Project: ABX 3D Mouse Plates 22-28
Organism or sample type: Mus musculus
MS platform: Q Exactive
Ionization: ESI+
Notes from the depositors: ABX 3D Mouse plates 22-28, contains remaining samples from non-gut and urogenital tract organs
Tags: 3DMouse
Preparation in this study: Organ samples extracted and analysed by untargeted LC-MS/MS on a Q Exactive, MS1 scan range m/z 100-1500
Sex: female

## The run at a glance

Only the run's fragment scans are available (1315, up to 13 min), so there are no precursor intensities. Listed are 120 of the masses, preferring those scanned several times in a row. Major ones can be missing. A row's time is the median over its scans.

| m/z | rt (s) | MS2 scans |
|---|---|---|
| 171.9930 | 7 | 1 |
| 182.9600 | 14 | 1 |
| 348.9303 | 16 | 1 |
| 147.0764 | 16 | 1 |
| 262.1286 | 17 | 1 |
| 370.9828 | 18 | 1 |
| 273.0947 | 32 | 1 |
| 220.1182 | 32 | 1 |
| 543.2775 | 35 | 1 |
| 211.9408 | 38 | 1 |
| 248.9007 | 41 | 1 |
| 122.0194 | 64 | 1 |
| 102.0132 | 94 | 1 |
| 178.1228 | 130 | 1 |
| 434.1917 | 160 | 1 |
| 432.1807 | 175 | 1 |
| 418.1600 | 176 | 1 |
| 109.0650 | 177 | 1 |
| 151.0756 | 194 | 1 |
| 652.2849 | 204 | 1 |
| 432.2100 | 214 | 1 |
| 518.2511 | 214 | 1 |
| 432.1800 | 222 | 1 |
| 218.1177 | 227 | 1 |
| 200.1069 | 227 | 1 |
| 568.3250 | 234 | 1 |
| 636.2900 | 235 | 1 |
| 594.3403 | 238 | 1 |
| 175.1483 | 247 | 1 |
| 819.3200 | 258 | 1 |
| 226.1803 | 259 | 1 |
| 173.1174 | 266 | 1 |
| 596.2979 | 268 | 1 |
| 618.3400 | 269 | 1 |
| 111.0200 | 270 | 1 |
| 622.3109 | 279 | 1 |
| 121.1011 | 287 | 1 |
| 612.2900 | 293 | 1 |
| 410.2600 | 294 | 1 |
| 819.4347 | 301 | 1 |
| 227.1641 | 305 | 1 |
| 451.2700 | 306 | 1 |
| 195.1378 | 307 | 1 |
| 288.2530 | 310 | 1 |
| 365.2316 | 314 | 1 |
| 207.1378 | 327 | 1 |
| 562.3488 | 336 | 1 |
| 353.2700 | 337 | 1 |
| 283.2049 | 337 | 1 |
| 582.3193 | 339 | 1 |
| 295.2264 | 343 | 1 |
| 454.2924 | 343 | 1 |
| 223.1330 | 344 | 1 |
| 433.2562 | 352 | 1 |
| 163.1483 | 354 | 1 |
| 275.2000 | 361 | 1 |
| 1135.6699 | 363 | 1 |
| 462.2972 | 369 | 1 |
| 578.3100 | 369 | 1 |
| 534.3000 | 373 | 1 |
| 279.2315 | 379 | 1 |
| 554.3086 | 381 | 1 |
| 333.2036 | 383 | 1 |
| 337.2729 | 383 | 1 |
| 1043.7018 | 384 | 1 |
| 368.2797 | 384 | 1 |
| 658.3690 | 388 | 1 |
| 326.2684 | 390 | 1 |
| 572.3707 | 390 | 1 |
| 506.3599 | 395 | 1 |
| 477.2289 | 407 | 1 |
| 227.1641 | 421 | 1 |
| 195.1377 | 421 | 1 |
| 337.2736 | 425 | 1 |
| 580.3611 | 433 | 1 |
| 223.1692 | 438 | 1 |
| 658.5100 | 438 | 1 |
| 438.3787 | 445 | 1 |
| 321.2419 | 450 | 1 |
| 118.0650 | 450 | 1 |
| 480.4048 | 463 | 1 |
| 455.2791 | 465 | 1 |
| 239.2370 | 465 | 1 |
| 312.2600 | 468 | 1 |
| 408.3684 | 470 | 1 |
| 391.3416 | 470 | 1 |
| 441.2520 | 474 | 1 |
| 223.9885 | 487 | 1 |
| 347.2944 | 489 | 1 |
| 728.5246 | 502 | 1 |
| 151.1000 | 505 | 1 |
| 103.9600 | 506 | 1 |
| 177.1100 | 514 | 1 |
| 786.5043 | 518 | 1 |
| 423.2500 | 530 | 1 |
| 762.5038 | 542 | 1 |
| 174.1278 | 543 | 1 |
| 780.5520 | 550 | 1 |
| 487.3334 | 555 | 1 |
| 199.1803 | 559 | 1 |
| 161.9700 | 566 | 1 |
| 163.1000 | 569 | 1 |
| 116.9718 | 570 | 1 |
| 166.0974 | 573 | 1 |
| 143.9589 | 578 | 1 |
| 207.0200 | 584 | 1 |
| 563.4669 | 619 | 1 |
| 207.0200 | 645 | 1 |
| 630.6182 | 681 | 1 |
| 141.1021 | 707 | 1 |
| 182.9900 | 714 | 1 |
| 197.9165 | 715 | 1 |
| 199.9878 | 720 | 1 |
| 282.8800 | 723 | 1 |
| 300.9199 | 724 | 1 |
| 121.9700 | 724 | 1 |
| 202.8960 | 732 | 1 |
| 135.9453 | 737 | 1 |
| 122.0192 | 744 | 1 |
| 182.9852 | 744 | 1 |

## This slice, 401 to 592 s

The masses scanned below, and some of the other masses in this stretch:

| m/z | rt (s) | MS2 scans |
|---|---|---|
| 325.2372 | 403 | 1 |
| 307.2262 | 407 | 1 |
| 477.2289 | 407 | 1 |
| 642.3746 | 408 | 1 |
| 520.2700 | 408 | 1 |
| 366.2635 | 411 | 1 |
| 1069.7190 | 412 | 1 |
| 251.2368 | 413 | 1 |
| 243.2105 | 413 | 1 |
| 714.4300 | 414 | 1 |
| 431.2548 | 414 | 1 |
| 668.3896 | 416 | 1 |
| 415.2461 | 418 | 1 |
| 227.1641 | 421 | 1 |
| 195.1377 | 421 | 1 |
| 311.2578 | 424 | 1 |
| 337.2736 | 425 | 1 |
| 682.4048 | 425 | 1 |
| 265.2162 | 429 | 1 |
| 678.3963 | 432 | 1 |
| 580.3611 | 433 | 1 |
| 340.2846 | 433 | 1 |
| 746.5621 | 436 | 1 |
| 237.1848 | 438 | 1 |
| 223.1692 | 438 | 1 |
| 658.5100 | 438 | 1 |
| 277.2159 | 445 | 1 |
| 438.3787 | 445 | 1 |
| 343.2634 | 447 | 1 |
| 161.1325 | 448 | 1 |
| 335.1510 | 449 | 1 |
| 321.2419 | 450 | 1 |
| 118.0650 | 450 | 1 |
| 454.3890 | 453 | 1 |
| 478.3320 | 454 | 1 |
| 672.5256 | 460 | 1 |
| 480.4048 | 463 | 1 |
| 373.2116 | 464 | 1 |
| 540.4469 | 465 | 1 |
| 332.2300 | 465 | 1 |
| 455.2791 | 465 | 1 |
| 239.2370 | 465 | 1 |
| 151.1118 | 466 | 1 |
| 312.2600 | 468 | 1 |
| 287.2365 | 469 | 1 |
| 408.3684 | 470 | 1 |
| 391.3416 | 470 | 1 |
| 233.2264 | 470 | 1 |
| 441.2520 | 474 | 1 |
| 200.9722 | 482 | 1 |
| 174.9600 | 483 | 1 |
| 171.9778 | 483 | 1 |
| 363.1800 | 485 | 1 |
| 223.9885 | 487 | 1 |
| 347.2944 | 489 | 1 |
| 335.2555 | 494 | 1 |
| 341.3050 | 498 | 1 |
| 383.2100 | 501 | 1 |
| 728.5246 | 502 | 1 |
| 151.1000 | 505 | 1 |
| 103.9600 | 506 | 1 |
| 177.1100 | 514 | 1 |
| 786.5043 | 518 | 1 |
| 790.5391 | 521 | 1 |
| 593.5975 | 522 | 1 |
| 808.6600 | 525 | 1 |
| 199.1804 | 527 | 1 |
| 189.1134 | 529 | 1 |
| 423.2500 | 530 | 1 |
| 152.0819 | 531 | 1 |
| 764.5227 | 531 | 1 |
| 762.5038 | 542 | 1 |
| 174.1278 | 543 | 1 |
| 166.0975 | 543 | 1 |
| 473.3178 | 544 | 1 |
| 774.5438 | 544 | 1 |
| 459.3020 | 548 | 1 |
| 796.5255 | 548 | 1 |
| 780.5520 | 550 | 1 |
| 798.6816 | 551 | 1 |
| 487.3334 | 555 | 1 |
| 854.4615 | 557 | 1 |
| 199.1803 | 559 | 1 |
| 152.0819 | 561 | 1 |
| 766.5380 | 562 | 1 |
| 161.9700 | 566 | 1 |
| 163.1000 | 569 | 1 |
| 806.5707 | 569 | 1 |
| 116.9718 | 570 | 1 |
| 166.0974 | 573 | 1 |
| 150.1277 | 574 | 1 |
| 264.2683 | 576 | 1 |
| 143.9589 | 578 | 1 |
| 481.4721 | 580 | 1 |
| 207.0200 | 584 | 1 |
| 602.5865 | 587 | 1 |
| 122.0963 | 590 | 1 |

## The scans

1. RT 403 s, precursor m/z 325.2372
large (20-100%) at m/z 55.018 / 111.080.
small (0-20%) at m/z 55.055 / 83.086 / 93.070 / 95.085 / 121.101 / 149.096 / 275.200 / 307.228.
Tentatively the lipid FA 18:3;O2 methyl ester (C19H32O4, [M+H]+). Estimated probability 0.53.
Peaks: 55.018 = C3H3O+ | 55.055 = C4H7+ | 83.086 = C6H11+ | 93.070 = C7H9+ | 95.085 = C7H11+ | 111.080 = C7H11O+ | 121.101 = C9H13+ | 149.096 = C10H13O+ | 275.200 = C18H27O2+

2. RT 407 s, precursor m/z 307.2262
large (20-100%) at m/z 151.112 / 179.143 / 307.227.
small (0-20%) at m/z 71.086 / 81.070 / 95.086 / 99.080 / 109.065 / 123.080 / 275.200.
Appears at about the same time as scan 1, and together they fit one molecule, C19H32O4, as [M+H]+ there and [M+H-H2O]+ here. That would make the ion C19H31O3+.
Peaks: 71.086 = C5H11+ | 81.070 = C6H9+ | 95.086 = C7H11+ | 99.080 = C6H11O+ | 109.065 = C7H9O+ | 123.080 = C8H11O+ | 151.112 = C10H15O+ | 179.143 = C12H19O+ | 307.227 = precursor

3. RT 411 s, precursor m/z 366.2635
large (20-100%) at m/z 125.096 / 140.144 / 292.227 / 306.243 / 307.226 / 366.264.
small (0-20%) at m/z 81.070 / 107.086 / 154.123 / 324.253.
Ion formula C21H36NO4+; adduct and structure open. Estimated probability 0.99.
Peaks: 81.070 = C6H9+ | 107.086 = C8H11+ | 125.096 = C8H13O+ | 140.144 = C9H18N+ | 154.123 = C9H16NO+ | 292.227 = C18H30NO2+ loss of C3H6O2 | 306.243 = C19H32NO2+ loss of C2H4O2 | 307.226 = C19H31O3+ loss of C2H5NO | 324.253 = C19H34NO3+ loss of C2H2O | 366.264 = precursor

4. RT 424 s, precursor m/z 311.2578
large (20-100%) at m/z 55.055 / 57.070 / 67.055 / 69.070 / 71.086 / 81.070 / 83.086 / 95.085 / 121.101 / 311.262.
C19H36O4, seen as [M+H-H2O]+: MG 16:1.
Peaks: 55.055 = C4H7+ | 57.070 = C4H9+ | 67.055 = C5H7+ | 69.070 = C5H9+ | 71.086 = C5H11+ | 81.070 = C6H9+ | 83.086 = C6H11+ | 95.085 = C7H11+ | 121.101 = C9H13+ | 311.262 = precursor

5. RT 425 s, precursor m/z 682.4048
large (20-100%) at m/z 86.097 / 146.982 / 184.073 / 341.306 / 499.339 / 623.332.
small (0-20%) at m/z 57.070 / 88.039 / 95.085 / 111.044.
Ion formula C34H62NNaO9P+; adduct and structure open. Estimated probability 0.91.
Peaks: 57.070 = C4H9+ | 86.097 = C5H12N+ | 88.039 = C3H6NO2+ | 95.085 = C7H11+ | 111.044 = C6H7O2+ | 146.982 = C2H5NaO4P+ | 341.306 = C21H41O3+ | 623.332 = C31H53NaO9P+ loss of C3H9N

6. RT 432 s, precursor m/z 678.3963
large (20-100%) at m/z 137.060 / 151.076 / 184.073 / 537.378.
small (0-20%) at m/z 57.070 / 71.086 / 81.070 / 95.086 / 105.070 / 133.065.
Ion formula C33H61NO11P+; adduct and structure open. Estimated probability 0.91. Class: Glycerophospholipids.
Peaks: 57.070 = C4H9+ | 71.086 = C5H11+ | 81.070 = C6H9+ | 95.086 = C7H11+ | 105.070 = C8H9+ | 133.065 = C9H9O+ | 137.060 = C8H9O2+ | 151.076 = C9H11O2+ | 184.073 = C5H15NO4P+ | 537.378 = C31H53O7+

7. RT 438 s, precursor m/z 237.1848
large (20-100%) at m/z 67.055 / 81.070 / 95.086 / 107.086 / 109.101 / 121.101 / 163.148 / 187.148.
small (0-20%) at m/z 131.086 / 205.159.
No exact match. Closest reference: FA 18:3 methyl ester ([M+H]+ 293.2475), shifted by -56.0626 (-C4H8). Formula C15H24O2, [M+H]+. Most simply C4H8 fewer (shorter chain), position undetermined. The formula is firmer than the structure.
Peaks: 67.055 = C5H7+ | 81.070 = C6H9+ | 95.086 = C7H11+ | 107.086 = C8H11+ | 109.101 = C8H13+ | 121.101 = C9H13+ | 163.148 = C12H19+ loss of C3H6O2 | 187.148 = C14H19+ | 205.159 = C14H21O+ loss of CH4O

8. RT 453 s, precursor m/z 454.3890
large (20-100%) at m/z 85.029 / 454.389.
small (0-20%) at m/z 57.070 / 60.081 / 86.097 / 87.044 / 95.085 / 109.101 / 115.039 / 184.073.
Ion formula C27H52NO4+; adduct and structure open. Estimated probability 1.00. Class: Fatty Acyls.
Peaks: 57.070 = C4H9+ | 60.081 = C3H10N+ | 85.029 = C4H5O2+ | 86.097 = C5H12N+ | 95.085 = C7H11+ | 454.389 = precursor

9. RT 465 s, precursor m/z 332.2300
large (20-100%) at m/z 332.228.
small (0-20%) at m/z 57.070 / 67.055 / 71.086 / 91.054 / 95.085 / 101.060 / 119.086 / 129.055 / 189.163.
Low-mass fragments fit 129.055 C6H9O3+, 119.086 C9H11+, 101.060 C5H9O2+, 95.085 C7H11+, 91.054 C7H7+, 71.086 C5H11+, 67.055 C5H7+, 57.070 C4H9+.

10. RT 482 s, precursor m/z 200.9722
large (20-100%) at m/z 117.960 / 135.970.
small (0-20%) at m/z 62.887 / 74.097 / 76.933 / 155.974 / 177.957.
Reads as inorganic or metal-containing ion. Estimated probability 0.80.

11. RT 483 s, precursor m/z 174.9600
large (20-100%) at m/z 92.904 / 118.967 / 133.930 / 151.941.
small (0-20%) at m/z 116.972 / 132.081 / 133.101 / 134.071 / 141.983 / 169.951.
Reads as inorganic or metal-containing ion. Estimated probability 0.80.

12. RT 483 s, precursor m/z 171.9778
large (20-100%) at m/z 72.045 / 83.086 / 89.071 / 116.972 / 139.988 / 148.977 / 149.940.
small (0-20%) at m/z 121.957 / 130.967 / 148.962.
Reads as inorganic or metal-containing ion. A better scan would help confirm this. Estimated probability 0.78.

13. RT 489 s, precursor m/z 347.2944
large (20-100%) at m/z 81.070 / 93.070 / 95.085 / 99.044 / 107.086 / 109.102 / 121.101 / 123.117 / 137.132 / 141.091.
Ion formula C23H39O2+; adduct and structure open. Estimated probability 0.98.
Peaks: 81.070 = C6H9+ | 93.070 = C7H9+ | 95.085 = C7H11+ | 99.044 = C5H7O2+ | 107.086 = C8H11+ | 109.102 = C8H13+ | 121.101 = C9H13+ | 123.117 = C9H15+ | 137.132 = C10H17+ | 141.091 = C8H13O2+

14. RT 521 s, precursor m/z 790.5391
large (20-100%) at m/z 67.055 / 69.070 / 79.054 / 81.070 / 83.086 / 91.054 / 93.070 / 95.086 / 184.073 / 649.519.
Ion formula C45H77NO8P+; adduct and structure open. Estimated probability 1.00. Class: Glycerophospholipids.
Peaks: 67.055 = C5H7+ | 69.070 = C5H9+ | 79.054 = C6H7+ | 81.070 = C6H9+ | 83.086 = C6H11+ | 91.054 = C7H7+ | 93.070 = C7H9+ | 95.086 = C7H11+ | 184.073 = C5H15NO4P+ | 649.519 = C43H69O4+

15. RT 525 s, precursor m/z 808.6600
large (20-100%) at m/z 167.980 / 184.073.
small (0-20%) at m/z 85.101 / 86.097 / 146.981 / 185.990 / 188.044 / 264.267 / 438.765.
Low-mass fragments fit 86.097 C5H12N+, 85.101 C6H13+.

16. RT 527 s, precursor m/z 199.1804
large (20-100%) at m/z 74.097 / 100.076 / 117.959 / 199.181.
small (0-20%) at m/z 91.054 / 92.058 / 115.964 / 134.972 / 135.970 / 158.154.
C11H23N2O+; most likely C11H22N2O as [M+H]+. No structure assigned. Estimated probability 0.95. Class: Organic carbonic acids and derivatives.
Peaks: 74.097 = C4H12N+ | 91.054 = C7H7+ | 100.076 = C5H10NO+ loss of C6H13N | 158.154 = C9H20NO+ loss of C2H3N | 199.181 = precursor
Ranked candidates for C11H22N2O [M+H]+: 3-cyclohexyl-1,1-diethylurea, CCN(CC)C(=O)NC1CCCCC1: 0.38 | other: 0.62

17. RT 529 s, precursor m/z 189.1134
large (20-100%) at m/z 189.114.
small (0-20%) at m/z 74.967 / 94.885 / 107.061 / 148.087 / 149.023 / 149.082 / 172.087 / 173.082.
Ion formula C10H13N4+; adduct and structure open. Estimated probability 1.00.
Peaks: 107.061 = C6H7N2+ loss of C4H6N2 | 148.087 = C8H10N3+ loss of C2H3N | 149.082 = C7H9N4+ loss of C3H4 | 172.087 = C10H10N3+ loss of NH3 | 173.082 = C9H9N4+ loss of CH4 | 189.114 = precursor

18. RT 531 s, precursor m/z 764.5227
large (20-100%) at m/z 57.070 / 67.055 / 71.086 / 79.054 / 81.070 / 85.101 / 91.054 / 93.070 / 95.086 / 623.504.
Level 3: PE 38:6 | C43H74NO8P | [M+H]+.
Peaks: 57.070 = C4H9+ | 67.055 = C5H7+ | 71.086 = C5H11+ | 79.054 = C6H7+ | 81.070 = C6H9+ | 85.101 = C6H13+ | 91.054 = C7H7+ | 93.070 = C7H9+ | 95.086 = C7H11+ | 623.504 = C41H67O4+

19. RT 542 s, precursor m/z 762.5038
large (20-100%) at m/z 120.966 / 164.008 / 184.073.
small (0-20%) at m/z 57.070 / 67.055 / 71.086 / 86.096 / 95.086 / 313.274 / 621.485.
Ion formula C41H74NNaO8P+; adduct and structure open. Estimated probability 0.96.
Peaks: 57.070 = C4H9+ | 67.055 = C5H7+ | 71.086 = C5H11+ | 86.096 = C5H12N+ | 95.086 = C7H11+ | 164.008 = C2H8NNaO4P+ | 313.274 = C19H37O3+ | 621.485 = C39H66NaO4+

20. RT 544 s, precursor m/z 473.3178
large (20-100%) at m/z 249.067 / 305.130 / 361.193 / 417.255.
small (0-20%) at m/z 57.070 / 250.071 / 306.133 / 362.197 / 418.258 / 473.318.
C29H46O3P+; most likely C29H45O3P as [M+H]+. No structure assigned. Estimated probability 0.94. Class: Benzene and substituted derivatives.
Peaks: 57.070 = C4H9+ | 249.067 = C13H14O3P+ | 305.130 = C17H22O3P+ | 361.193 = C21H30O3P+ | 417.255 = C25H38O3P+ loss of C4H8 | 473.318 = precursor
Ranked candidates for C29H45O3P [M+H]+: CC(C)(C)c1ccc(OP(C)(=O)Oc2ccc(C(C)(C)C)cc2C(C)(C)C)c(C(C)(C)C)c1: 0.25 | bis(2,4-ditert-butylphenyl) methyl phosphite, COP(Oc1ccc(C(C)(C)C)cc1C(C)(C)C)Oc1ccc(C(C)(C)C)cc1C(C)(C)C: 0.14 | Cc1cc(C(C)(C)C)c(OP(O)Oc2ccc(C(C)(C)C)cc2C(C)(C)C)c(C(C)(C)C)c1: 0.11 | other: 0.50

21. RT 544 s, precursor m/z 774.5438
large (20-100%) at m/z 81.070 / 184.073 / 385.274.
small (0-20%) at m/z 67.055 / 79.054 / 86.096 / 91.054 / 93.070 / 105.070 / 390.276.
Ion formula C45H77NO7P+; adduct and structure open. Estimated probability 0.94. Class: Glycerophospholipids.
Peaks: 67.055 = C5H7+ | 79.054 = C6H7+ | 81.070 = C6H9+ | 86.096 = C5H12N+ | 91.054 = C7H7+ | 93.070 = C7H9+ | 105.070 = C8H9+ | 184.073 = C5H15NO4P+ | 385.274 = C25H37O3+ | 390.276 = C20H41NO4P+

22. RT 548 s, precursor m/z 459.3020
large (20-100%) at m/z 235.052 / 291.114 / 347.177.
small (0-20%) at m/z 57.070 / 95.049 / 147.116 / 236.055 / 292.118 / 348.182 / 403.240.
C28H44O3P+; most likely C28H43O3P as [M+H]+. No structure assigned. Estimated probability 0.91. Class: Benzene and substituted derivatives.
Peaks: 57.070 = C4H9+ | 235.052 = C12H12O3P+ | 291.114 = C16H20O3P+ | 347.177 = C20H28O3P+ | 403.240 = C24H36O3P+ loss of C4H8
Ranked candidates for C28H43O3P [M+H]+: bis(2,4-ditert-butylphenyl) hydrogen phosphite, CC(C)(C)c1ccc(OP(O)Oc2ccc(C(C)(C)C)cc2C(C)(C)C)c(C(C)(C)C)c1: 0.49 | bis(3,5-ditert-butylphenyl) hydrogen phosphite, CC(C)(C)c1cc(OP(O)Oc2cc(C(C)(C)C)cc(C(C)(C)C)c2)cc(C(C)(C)C)c1: 0.03 | bis(3,4-ditert-butylphenyl) hydrogen phosphite, CC(C)(C)c1ccc(OP(O)Oc2ccc(C(C)(C)C)c(C(C)(C)C)c2)cc1C(C)(C)C: 0.03 | other: 0.45

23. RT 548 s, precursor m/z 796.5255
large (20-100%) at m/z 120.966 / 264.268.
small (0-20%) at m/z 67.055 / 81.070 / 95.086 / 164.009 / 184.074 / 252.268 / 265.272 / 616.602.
Probably PE O-40:8, C45H76NO7P, as [M+Na]+. Another ion of the same compound would help confirm this. Estimated probability 0.86.
Peaks: 67.055 = C5H7+ | 81.070 = C6H9+ | 95.086 = C7H11+ | 164.009 = C2H8NNaO4P+ | 252.268 = C17H34N+ | 264.268 = C18H34N+

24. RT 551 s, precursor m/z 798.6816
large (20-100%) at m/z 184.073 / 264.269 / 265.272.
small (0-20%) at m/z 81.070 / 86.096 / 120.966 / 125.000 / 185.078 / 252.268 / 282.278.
hexosylceramide; HexCer 18:1;O2/23:0; C47H91NO8; [M+H]+.
Peaks: 252.268 = C17H34N+ | 264.269 = C18H34N+

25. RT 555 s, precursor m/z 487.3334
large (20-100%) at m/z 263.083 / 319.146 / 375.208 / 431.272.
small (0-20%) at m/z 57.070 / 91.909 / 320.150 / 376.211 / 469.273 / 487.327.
C30H48O3P+; most likely C30H47O3P as [M+H]+. No structure assigned. Estimated probability 0.98. Class: Benzene and substituted derivatives.
Peaks: 57.070 = C4H9+ | 263.083 = C14H16O3P+ | 319.146 = C18H24O3P+ | 375.208 = C22H32O3P+ | 431.272 = C26H40O3P+ loss of C4H8
Ranked candidates for C30H47O3P [M+H]+: CCP(=O)(Oc1ccc(C(C)(C)C)cc1C(C)(C)C)Oc1ccc(C(C)(C)C)cc1C(C)(C)C (in silico): 0.08 | bis(2,4-ditert-butyl-6-methylphenyl) hydrogen phosphite, Cc1cc(C(C)(C)C)cc(C(C)(C)C)c1OP(O)Oc1c(C)cc(C(C)(C)C)cc1C(C)(C)C: 0.06 | bis(2,4-ditert-butylphenyl) ethyl phosphite, CCOP(Oc1ccc(C(C)(C)C)cc1C(C)(C)C)Oc1ccc(C(C)(C)C)cc1C(C)(C)C: 0.04 | bis(2,6-ditert-butyl-4-methylphenyl) hydrogen phosphite, Cc1cc(C(C)(C)C)c(OP(O)Oc2c(C(C)(C)C)cc(C)cc2C(C)(C)C)c(C(C)(C)C)c1: 0.04 | other: 0.78

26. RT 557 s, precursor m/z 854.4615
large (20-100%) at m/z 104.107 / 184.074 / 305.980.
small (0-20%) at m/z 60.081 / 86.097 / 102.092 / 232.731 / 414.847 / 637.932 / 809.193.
Low-mass fragments fit 104.107 C5H14NO+, 102.092 C5H12NO+, 86.097 C5H12N+, 60.081 C3H10N+.

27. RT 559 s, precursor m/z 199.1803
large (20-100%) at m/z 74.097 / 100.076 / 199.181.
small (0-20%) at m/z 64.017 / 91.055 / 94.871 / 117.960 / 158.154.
C11H23N2O+; most likely C11H22N2O as [M+H]+. No structure assigned. Estimated probability 0.99. Class: Organic carbonic acids and derivatives.
Peaks: 74.097 = C4H12N+ | 91.055 = C7H7+ | 100.076 = C5H10NO+ loss of C6H13N | 158.154 = C9H20NO+ loss of C2H3N | 199.181 = precursor
Ranked candidates for C11H22N2O [M+H]+: 3-cyclohexyl-1,1-diethylurea, CCN(CC)C(=O)NC1CCCCC1: 0.35 | other: 0.65

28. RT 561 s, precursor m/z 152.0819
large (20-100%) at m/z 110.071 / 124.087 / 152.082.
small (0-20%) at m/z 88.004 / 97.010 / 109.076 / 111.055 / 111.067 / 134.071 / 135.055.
Ion formula C7H10N3O+; adduct and structure open. Estimated probability 1.00.
Peaks: 109.076 = C6H9N2+ loss of HNCO | 110.071 = C5H8N3+ loss of C2H2O | 111.055 = C5H7N2O+ loss of C2H3N | 124.087 = C6H10N3+ loss of CO | 134.071 = C7H8N3+ loss of H2O | 135.055 = C7H7N2O+ loss of NH3 | 152.082 = precursor

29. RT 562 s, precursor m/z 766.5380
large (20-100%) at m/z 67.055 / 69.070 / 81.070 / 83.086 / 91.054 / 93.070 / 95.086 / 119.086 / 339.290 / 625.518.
[M+H]+ of PE 38:5, C43H76NO8P (rule-based lipid annotation).
Peaks: 67.055 = C5H7+ | 69.070 = C5H9+ | 81.070 = C6H9+ | 83.086 = C6H11+ | 91.054 = C7H7+ | 93.070 = C7H9+ | 95.086 = C7H11+ | 119.086 = C9H11+ | 339.290 = C21H39O3+

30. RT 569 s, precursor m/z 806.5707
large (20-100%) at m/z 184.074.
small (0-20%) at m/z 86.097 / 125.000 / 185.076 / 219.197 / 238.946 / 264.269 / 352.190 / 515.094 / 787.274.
Fragments are those of a phosphatidylcholine. Mass fits PC 38:6, C46H80NO8P, as [M+H]+. Sum composition; the individual chains are not resolved.
Peaks: 86.097 = C5H12N+ | 184.074 = C5H15NO4P+ | 264.269 = C18H34N+

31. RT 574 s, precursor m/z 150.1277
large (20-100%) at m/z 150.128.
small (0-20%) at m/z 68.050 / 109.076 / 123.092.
Ion formula C10H16N+; adduct and structure open.

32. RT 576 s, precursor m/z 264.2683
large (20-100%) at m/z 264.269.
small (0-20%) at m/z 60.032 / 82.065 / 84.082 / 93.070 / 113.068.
C18H34N+; most likely C18H33N as [M+H]+. No structure assigned. Estimated probability 0.70.
Peaks: 82.065 = C5H8N+ | 93.070 = C7H9+ | 264.269 = precursor

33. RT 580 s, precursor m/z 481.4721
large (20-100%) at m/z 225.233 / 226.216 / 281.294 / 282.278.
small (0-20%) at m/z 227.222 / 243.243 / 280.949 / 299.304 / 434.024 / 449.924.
C30H61N2O2+; most likely C30H60N2O2 as [M+H]+. No structure assigned. Estimated probability 0.95.
Peaks: 225.233 = C14H29N2+ | 226.216 = C14H28NO+ | 243.243 = C14H31N2O+ | 281.294 = C18H37N2+ | 282.278 = C18H36NO+
Ranked candidates for C30H60N2O2 [M+H]+: CCCCCCCCCCCCCCCC(=O)NCCNC(=O)CCCCCCCCCCC (in silico): 0.18 | other: 0.82

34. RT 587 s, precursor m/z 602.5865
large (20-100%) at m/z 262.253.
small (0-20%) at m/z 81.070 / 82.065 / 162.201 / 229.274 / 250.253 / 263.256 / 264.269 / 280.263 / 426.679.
Tentatively the lipid Cer 40:2;O2 (C40H77NO3, [M+H-H2O]+). Estimated probability 0.65.
Peaks: 82.065 = C5H8N+ | 250.253 = C17H32N+ | 262.253 = C18H32N+ | 264.269 = C18H34N+ | 280.263 = C18H34NO+

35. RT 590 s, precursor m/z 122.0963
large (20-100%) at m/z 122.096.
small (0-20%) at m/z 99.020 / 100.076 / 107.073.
C8H12N+; most likely C8H11N as [M+H]+. No structure assigned.

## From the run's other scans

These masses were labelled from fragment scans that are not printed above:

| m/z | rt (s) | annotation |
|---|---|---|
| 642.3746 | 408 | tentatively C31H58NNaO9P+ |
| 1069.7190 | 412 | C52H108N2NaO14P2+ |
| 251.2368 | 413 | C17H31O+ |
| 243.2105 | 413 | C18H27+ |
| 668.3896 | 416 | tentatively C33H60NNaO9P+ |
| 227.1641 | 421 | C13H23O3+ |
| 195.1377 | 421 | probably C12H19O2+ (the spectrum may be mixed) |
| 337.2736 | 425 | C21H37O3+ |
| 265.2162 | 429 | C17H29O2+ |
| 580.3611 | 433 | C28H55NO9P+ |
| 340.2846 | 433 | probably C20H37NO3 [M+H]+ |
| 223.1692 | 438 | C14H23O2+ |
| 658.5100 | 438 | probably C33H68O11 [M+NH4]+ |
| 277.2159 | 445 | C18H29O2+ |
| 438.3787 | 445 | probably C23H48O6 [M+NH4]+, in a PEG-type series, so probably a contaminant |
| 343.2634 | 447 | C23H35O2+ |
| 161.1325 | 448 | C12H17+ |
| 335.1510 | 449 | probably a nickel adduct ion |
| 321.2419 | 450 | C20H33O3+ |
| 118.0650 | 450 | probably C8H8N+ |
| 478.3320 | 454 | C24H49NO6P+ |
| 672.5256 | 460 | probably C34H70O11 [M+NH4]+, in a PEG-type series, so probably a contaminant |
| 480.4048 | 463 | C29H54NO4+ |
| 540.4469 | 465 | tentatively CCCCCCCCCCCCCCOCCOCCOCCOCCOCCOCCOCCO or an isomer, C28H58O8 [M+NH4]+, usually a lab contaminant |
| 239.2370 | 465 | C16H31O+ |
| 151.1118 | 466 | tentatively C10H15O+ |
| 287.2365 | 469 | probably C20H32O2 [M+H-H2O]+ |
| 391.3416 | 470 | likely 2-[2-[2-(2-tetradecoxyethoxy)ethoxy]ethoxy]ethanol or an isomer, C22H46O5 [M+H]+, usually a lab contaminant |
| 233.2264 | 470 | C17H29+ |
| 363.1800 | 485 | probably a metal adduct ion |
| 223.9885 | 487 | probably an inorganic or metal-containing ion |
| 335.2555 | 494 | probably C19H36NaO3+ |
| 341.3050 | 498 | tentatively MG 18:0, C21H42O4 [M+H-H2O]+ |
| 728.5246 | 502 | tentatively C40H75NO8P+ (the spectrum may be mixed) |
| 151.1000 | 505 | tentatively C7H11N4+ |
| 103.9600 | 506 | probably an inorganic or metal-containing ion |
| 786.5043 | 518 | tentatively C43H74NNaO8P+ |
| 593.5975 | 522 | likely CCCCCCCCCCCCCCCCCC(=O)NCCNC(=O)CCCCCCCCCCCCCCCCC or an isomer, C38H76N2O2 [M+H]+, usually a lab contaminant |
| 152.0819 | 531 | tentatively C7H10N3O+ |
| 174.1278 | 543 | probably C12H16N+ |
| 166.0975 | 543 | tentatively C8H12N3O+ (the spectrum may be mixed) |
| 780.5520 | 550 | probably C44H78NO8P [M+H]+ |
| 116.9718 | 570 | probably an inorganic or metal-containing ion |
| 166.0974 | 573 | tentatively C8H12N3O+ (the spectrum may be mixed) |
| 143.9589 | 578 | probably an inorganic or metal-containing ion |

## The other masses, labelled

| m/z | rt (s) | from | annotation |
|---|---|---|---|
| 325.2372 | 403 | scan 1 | tentatively FA 18:3;O2 methyl ester, C19H32O4 [M+H]+ |
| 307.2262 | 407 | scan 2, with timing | probably [M+H-H2O]+ of the molecule that gives 325.2372 (tentatively FA 18:3;O2 methyl ester) |
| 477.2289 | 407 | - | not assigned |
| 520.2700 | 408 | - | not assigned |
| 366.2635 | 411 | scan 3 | C21H36NO4+ |
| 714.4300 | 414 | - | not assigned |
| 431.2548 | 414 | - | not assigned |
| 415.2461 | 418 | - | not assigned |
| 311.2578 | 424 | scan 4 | putatively MG 16:1, C19H36O4 [M+H-H2O]+ |
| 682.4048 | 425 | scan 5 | C34H62NNaO9P+ |
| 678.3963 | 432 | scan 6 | C33H61NO11P+ |
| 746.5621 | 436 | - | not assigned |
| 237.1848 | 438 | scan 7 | probably C15H24O2 [M+H]+ |
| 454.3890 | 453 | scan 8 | C27H52NO4+ |
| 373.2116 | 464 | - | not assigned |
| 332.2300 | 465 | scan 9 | not assigned |
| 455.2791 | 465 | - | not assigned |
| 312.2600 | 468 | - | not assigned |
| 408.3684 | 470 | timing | probably [M+NH4]+ of the molecule that gives 391.3416 (C22H46O5), usually a lab contaminant |
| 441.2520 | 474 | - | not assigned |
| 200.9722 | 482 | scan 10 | probably an inorganic or metal-containing ion |
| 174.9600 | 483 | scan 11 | probably an inorganic or metal-containing ion |
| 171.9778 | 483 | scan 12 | probably an inorganic or metal-containing ion |
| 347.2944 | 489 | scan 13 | C23H39O2+ |
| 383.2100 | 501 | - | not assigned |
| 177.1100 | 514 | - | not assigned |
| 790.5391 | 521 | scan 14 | C45H77NO8P+ |
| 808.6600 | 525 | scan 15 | not assigned |
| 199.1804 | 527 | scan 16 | probably C11H22N2O [M+H]+ |
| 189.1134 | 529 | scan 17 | C10H13N4+ |
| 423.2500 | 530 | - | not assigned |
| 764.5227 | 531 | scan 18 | PE 38:6, C43H74NO8P [M+H]+ |
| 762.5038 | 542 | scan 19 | C41H74NNaO8P+ |
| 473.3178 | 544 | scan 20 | probably C29H45O3P [M+H]+ |
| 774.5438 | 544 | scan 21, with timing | probably [M+H]+ of the molecule that gives 796.5255 (likely PE O-40:8) |
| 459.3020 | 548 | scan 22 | probably C28H43O3P [M+H]+ |
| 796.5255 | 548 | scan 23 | likely PE O-40:8, C45H76NO7P [M+Na]+ |
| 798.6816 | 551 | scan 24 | HexCer 18:1;O2/23:0, C47H91NO8 [M+H]+ |
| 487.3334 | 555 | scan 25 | probably C30H47O3P [M+H]+ |
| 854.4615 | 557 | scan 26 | not assigned |
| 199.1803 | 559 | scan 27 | probably C11H22N2O [M+H]+ |
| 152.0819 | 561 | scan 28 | C7H10N3O+ |
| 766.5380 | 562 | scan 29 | PE 38:5, C43H76NO8P [M+H]+ |
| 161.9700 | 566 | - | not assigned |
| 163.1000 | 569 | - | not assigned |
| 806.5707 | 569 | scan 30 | PC 38:6, C46H80NO8P [M+H]+ |
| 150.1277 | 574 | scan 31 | probably C10H16N+ |
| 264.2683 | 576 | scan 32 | probably C18H33N [M+H]+ |
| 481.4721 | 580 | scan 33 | probably C30H60N2O2 [M+H]+ |
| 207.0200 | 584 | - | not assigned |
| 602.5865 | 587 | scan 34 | tentatively Cer 40:2;O2, C40H77NO3 [M+H-H2O]+ |
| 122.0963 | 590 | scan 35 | probably C8H11N [M+H]+ |

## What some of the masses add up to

- At 403 s, 2 masses probably come from one molecule, tentatively FA 18:3;O2 methyl ester (C19H32O4): 325.2372 [M+H]+ and 307.2262 [M+H-H2O]+.
- At 470 s, 2 masses probably come from one molecule, likely 2-[2-[2-(2-tetradecoxyethoxy)ethoxy]ethoxy]ethanol or an isomer (C22H46O5), usually a lab contaminant: 391.3416 [M+H]+ and 408.3684 [M+NH4]+.
- At 548 s, 2 masses probably come from one molecule, likely PE O-40:8 (C45H76NO7P): 796.5255 [M+Na]+ and 774.5438 [M+H]+.